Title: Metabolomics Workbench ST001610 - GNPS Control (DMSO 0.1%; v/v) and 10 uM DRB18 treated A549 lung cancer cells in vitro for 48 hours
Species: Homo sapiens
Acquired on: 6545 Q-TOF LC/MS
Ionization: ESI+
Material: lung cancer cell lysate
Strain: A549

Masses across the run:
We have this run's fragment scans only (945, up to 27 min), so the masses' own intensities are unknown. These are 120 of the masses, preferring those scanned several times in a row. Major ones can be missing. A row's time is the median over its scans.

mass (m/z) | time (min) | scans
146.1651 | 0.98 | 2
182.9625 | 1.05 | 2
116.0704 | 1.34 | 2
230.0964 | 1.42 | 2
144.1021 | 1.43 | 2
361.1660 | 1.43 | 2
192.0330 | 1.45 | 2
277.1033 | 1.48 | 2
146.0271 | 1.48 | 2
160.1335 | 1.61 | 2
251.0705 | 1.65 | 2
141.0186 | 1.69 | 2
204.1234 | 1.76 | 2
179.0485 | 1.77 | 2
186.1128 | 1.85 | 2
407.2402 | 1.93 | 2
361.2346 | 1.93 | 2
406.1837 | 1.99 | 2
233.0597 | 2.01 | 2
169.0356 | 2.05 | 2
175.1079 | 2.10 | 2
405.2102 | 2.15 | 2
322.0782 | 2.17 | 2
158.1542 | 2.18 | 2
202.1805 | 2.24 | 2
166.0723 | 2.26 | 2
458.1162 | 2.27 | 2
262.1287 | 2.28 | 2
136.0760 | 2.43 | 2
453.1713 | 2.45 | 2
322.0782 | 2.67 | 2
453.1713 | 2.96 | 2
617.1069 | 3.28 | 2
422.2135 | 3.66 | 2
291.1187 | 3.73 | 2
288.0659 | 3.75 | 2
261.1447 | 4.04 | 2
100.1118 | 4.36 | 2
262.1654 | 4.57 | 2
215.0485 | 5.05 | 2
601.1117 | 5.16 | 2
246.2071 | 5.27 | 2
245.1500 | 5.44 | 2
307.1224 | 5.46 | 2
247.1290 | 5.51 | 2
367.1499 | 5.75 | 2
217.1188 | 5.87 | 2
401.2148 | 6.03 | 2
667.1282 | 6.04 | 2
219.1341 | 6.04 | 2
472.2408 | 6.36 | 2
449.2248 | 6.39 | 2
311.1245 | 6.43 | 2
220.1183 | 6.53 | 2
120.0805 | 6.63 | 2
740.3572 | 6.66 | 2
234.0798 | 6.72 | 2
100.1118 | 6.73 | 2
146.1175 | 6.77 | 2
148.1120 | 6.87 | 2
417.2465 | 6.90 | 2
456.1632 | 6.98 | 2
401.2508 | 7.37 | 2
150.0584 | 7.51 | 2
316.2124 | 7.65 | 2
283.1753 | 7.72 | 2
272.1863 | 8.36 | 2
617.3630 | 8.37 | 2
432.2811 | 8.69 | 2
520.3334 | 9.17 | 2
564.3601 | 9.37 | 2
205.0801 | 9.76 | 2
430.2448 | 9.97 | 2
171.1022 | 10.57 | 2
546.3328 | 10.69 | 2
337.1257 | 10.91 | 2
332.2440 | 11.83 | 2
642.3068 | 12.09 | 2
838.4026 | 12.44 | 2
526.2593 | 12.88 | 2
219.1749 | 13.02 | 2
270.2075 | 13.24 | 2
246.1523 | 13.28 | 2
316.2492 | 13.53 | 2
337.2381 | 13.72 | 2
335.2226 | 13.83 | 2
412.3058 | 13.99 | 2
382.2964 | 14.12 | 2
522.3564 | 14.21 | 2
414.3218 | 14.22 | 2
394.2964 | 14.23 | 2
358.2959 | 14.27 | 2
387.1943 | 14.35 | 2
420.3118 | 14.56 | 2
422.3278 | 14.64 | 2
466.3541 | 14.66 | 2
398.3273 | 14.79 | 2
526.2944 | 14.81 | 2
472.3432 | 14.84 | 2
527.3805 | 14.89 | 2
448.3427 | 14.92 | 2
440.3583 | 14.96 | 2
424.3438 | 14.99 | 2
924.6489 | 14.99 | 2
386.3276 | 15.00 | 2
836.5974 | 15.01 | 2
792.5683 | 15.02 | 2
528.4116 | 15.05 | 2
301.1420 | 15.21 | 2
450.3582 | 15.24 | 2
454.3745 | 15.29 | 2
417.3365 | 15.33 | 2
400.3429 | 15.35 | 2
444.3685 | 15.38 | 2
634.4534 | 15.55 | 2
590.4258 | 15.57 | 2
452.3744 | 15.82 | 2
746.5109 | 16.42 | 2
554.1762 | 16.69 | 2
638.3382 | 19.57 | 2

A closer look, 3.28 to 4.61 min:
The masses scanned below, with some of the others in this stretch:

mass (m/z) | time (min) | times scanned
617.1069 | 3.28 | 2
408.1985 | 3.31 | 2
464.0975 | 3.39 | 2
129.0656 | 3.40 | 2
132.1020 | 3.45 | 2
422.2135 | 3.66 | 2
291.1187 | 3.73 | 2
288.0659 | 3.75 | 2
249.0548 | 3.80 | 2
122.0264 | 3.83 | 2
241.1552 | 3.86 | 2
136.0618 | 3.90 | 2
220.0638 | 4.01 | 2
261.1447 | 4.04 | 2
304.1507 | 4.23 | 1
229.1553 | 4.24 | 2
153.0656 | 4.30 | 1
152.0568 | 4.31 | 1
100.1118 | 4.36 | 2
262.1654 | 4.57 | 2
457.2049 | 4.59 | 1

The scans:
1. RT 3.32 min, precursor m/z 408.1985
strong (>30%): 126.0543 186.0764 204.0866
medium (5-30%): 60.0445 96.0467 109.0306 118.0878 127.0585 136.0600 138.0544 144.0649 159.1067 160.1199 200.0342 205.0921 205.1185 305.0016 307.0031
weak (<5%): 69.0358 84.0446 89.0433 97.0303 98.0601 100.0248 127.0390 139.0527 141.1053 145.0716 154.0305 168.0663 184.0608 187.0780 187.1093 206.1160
Ion C16H30N3O9+, likely [M+H]+ of C16H29N3O9; structure open. (p = 0.96). Likely class: Organooxygen compounds.
Peaks:
m/z 60.0445 C2H6NO+
m/z 98.0601 C5H8NO+
m/z 126.0543 C6H8NO2+
m/z 136.0600 C4H10NO4+
m/z 138.0544 C7H8NO2+
m/z 144.0649 C6H10NO3+
m/z 186.0764 C8H12NO4+
m/z 200.0342 C11H6NO3+
m/z 204.0866 C8H14NO5+
m/z 205.1185 C8H17N2O4+
m/z 206.1160 C12H16NO2+
Ranked candidates for C16H29N3O9 [M+H]+:
CC(=O)NC1C(OCC(N)C(=O)NC(C(=O)O)C(C)C)OC(CO)C(O)C1O (in silico) 20%
not listed 80%

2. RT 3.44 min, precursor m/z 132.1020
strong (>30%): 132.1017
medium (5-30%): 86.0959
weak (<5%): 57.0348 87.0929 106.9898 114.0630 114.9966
Ion C6H14NO2+, likely [M+H]+ of C6H13NO2; structure open. (p = 0.97). Likely class: Carboxylic acids and derivatives.
Peaks:
m/z 86.0959 C5H12N+ (CH2O2 lost)
m/z 132.1017 precursor
Ranked candidates for C6H13NO2 [M+H]+:
Leucine, CC(C)CC(N)C(=O)O 18%
Isoleucine, CCC(C)C(N)C(=O)O 6%
not listed 76%

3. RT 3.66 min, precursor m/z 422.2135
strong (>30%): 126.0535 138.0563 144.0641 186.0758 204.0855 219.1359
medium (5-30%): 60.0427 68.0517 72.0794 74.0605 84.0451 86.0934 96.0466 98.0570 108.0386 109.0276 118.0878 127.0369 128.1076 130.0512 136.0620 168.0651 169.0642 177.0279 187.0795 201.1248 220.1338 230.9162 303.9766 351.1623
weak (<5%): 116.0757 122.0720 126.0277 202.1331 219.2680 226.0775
Ion C17H32N3O9+, likely [M+H]+ of C17H31N3O9; structure open. (p = 0.90). Likely class: Organooxygen compounds.
Peaks:
m/z 74.0605 C3H8NO+
m/z 84.0451 C4H6NO+
m/z 109.0276 C6H5O2+
m/z 128.1076 C7H14NO+
m/z 136.0620 C7H8N2O+•
m/z 168.0651 C8H10NO3+
m/z 169.0642 C12H9O+
m/z 186.0758 C8H12NO4+
m/z 202.1331 C12H16N3+
m/z 204.0855 C8H14NO5+
m/z 219.1359 C12H17N3O+•
m/z 220.1338 C13H18NO2+
Ranked candidates for C17H31N3O9 [M+H]+:
CC(=O)NC1C(OC(C)C(N)C(=O)NC(C(=O)O)C(C)C)OC(CO)C(O)C1O (in silico) 17%
not listed 83%

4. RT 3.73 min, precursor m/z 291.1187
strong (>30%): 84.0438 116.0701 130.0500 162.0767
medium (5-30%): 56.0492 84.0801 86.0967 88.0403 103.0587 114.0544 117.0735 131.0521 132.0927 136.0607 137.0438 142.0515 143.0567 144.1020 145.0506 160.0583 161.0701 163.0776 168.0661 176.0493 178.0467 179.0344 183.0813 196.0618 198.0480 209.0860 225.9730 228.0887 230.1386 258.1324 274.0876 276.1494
Ion C11H19N2O7+, likely [M+H]+ of C11H18N2O7; structure open. (p = 0.94). Likely class: Carboxylic acids and derivatives.
Peaks:
m/z 56.0492 C3H6N+
m/z 84.0438 C4H6NO+
m/z 84.0801 C5H10N+
m/z 86.0967 C5H12N+
m/z 114.0544 C5H8NO2+
m/z 116.0701 C5H10NO2+
m/z 130.0500 C5H8NO3+
m/z 136.0607 C4H10NO4+
m/z 137.0438 C4H9O5+
m/z 144.1020 C7H14NO2+
m/z 161.0701 C9H9N2O+
m/z 162.0767 C6H12NO4+
m/z 179.0344 C9H7O4+
Ranked candidates for C11H18N2O7 [M+H]+:
COC(=O)CCC(NC(=O)CCC(N)C(=O)O)C(=O)O (in silico) 22%
not listed 78%

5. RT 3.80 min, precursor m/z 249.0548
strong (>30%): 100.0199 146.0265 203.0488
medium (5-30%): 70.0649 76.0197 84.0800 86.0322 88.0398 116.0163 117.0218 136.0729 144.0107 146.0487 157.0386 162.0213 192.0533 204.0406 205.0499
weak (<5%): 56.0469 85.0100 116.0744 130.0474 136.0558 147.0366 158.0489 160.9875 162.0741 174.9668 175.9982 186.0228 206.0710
Ion C8H13N2O5S+, likely [M+H]+ of C8H12N2O5S; structure open. (p = 0.94). Likely class: Carboxylic acids and derivatives.
Peaks:
m/z 70.0649 C4H8N+
m/z 84.0800 C5H10N+
m/z 88.0398 C3H6NO2+
m/z 116.0163 C4H6NOS+
m/z 144.0107 C5H6NO2S+
m/z 146.0265 C5H8NO2S+
m/z 162.0213 C5H8NO3S+ (C3H5NO2 lost)
m/z 203.0488 C7H11N2O3S+ (CH2O2 lost)
Ranked candidates for C8H12N2O5S [M+H]+:
CC1(C(=O)O)NC(C(=O)NCC(=O)O)CS1 (in silico) 17%
O=C(O)CNC(=O)C1CSCC(C(=O)O)N1 (in silico) 3%
not listed 80%

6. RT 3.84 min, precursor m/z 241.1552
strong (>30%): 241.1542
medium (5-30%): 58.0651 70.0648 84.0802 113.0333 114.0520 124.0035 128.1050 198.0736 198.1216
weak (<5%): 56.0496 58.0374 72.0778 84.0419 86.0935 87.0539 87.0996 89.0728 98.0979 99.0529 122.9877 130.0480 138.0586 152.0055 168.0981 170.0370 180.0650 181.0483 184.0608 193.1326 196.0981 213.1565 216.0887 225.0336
Tentative composition C12H21N2O3+.

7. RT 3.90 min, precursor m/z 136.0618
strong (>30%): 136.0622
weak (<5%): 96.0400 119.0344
The ion is C5H6N5+. (p = 0.94). Likely class: Imidazopyrimidines. A better scan would help confirm this.
Peaks:
m/z 119.0344 C5H3N4+ (NH3 lost)
m/z 136.0622 precursor

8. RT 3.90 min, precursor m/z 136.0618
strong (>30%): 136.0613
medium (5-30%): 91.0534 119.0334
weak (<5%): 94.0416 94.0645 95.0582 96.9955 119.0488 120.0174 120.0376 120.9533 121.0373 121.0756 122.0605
The ion is C5H6N5+. A better scan would help confirm this.

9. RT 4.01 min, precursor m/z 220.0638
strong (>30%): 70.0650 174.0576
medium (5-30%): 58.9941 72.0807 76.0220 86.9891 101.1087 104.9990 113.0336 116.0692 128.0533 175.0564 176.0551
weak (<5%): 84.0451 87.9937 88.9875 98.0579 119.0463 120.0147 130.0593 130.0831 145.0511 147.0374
Ion C8H14NO4S+, likely [M+H]+ of C8H13NO4S; structure open. (p = 0.96). Likely class: Carboxylic acids and derivatives.
Peaks:
m/z 58.9941 C2H3S+
m/z 70.0650 C4H8N+
m/z 72.0807 C4H10N+
m/z 76.0220 C2H6NS+
m/z 84.0451 C4H6NO+
m/z 86.9891 C3H3OS+
m/z 128.0533 C6H10NS+ (C2H4O4 lost)
m/z 174.0576 C7H12NO2S+ (CH2O2 lost)
Ranked candidates for C8H13NO4S [M+H]+:
CC1(C)SCC(C(=O)O)NC1C(=O)O (in silico) 12%
CCC(C(=O)O)C1NC(C(=O)O)CS1 (in silico) 3%
not listed 85%

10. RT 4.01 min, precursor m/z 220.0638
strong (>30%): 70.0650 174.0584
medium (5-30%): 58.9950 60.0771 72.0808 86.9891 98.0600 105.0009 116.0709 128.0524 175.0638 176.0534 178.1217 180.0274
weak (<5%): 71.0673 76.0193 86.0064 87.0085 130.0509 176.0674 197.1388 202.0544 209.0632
Ion C8H14NO4S+, likely [M+H]+ of C8H13NO4S; structure open. (p = 0.96). Likely class: Carboxylic acids and derivatives.
Peaks:
m/z 58.9950 C2H3S+
m/z 70.0650 C4H8N+
m/z 72.0808 C4H10N+
m/z 86.9891 C3H3OS+
m/z 98.0600 C5H8NO+
m/z 105.0009 C3H5O2S+
m/z 116.0709 C5H10NO2+
m/z 128.0524 C6H10NS+ (C2H4O4 lost)
m/z 174.0584 C7H12NO2S+ (CH2O2 lost)
Ranked candidates for C8H13NO4S [M+H]+:
CC1(C)SCC(C(=O)O)NC1C(=O)O (in silico) 12%
CCC(C(=O)O)C1NC(C(=O)O)CS1 (in silico) 3%
not listed 85%

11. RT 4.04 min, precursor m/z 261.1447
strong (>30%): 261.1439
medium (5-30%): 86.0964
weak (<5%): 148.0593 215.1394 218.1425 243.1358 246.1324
Ion C11H21N2O5+, likely [M+H]+ of C11H20N2O5; structure open. (p = 0.90). Likely class: Carboxylic acids and derivatives.
Peaks:
m/z 86.0964 C5H12N+
m/z 148.0593 C5H10NO4+
m/z 215.1394 C10H19N2O3+ (CH2O2 lost)
m/z 261.1439 precursor

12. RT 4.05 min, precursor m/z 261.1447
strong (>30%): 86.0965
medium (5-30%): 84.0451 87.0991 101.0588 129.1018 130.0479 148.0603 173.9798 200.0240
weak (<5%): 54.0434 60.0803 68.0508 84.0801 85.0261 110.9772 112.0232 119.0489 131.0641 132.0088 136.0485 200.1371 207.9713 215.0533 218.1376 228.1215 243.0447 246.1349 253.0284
Ion C11H21N2O5+, likely [M+H]+ of C11H20N2O5; structure open. (p = 0.92). Likely class: Carboxylic acids and derivatives.
Peaks:
m/z 84.0451 C4H6NO+
m/z 86.0965 C5H12N+
m/z 101.0588 C5H9O2+
m/z 129.1018 C6H13N2O+
m/z 148.0603 C5H10NO4+
Ranked candidates for C11H20N2O5 [M+H]+:
Isoleucylglutamate, CCC(C)C(N)C(=O)NC(CCC(=O)O)C(=O)O 16%
Leu-Glu, CC(C)CC(N)C(=O)NC(CCC(=O)O)C(=O)O 8%
not listed 76%

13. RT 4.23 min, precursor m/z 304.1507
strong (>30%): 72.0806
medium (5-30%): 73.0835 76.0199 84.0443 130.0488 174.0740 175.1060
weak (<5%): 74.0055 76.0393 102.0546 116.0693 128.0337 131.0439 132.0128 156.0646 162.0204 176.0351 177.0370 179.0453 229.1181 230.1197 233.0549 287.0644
Ion C12H22N3O6+, likely [M+H]+ of C12H21N3O6; structure open. (p = 0.98).
Peaks:
m/z 72.0806 C4H10N+
m/z 84.0443 C4H6NO+
m/z 130.0488 C5H8NO3+
m/z 156.0646 C7H10NO3+
Ranked candidates for C12H21N3O6 [M+H]+:
gamma-Glu-Val-Gly, CC(C)C(NC(=O)CCC(N)C(=O)O)C(=O)NCC(=O)O 11%
not listed 89%

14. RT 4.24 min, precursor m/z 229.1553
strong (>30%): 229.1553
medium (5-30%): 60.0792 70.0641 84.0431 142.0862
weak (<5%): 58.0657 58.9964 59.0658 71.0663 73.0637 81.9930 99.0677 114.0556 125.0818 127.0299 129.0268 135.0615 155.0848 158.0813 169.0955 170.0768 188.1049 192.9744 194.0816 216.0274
Tentative composition C11H21N2O3+. (p = 0.56).
Peaks:
m/z 58.0657 C3H8N+
m/z 70.0641 C4H8N+
m/z 73.0637 C4H9O+
m/z 81.9930 C3NO2+
m/z 114.0556 C5H8NO2+
m/z 142.0862 C7H12NO2+ (C4H9NO lost)
m/z 158.0813 C7H12NO3+ (C4H9N lost)
m/z 229.1553 precursor

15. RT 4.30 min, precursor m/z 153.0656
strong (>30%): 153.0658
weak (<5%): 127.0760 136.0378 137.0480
Tentative composition C7H9N2O2+.

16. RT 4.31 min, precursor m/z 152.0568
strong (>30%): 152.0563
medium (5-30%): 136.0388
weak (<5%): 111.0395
Tentative composition C5H6N5O+. A better scan would help confirm this.

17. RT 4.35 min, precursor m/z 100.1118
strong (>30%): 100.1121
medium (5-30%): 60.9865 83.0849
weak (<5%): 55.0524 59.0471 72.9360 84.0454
Mass differences fit NH3 to 83.0849. Small ions: 83.0849 C6H11+.

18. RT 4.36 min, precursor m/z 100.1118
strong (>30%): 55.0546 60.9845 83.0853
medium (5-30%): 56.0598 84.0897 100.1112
The ion is C6H14N+. (p = 0.92).
Peaks:
m/z 55.0546 C4H7+ (C2H7N lost)
m/z 83.0853 C6H11+ (NH3 lost)
m/z 100.1112 precursor

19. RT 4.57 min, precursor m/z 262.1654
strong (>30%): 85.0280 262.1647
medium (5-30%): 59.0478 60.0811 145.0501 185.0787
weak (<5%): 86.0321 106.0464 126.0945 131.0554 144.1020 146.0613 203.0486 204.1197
acylcarnitine; CAR 5:0;O; C12H23NO5; [M+H]+. The places of the oxygens and of any double bond are not determined.
Peaks:
m/z 60.0811 C3H10N+
m/z 85.0280 C4H5O2+
m/z 145.0501 C6H9O4+
m/z 262.1647 precursor

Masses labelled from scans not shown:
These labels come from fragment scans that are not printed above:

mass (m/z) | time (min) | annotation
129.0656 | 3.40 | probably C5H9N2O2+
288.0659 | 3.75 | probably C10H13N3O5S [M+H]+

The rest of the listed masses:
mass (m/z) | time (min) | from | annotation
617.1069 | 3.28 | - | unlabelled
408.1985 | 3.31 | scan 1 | probably C16H29N3O9 [M+H]+
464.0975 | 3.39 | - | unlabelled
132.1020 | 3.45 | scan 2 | probably C6H13NO2 [M+H]+
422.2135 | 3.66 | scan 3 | probably C17H31N3O9 [M+H]+
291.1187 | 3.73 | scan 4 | probably C11H18N2O7 [M+H]+
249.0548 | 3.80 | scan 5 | probably C8H12N2O5S [M+H]+
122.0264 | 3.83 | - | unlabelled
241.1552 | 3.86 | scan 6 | tentatively C12H21N2O3+
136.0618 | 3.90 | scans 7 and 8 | probably C5H6N5+
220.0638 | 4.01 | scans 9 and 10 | probably C8H13NO4S [M+H]+
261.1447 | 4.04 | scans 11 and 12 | probably C11H20N2O5 [M+H]+
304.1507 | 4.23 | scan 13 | probably C12H21N3O6 [M+H]+
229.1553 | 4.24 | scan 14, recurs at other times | tentatively C11H21N2O3+ (perhaps background, or a peak's tail)
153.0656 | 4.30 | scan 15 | tentatively C7H9N2O2+
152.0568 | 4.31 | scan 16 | tentatively C5H6N5O+
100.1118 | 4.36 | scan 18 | C6H14N+
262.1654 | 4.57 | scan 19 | CAR 5:0;O, C12H23NO5 [M+H]+
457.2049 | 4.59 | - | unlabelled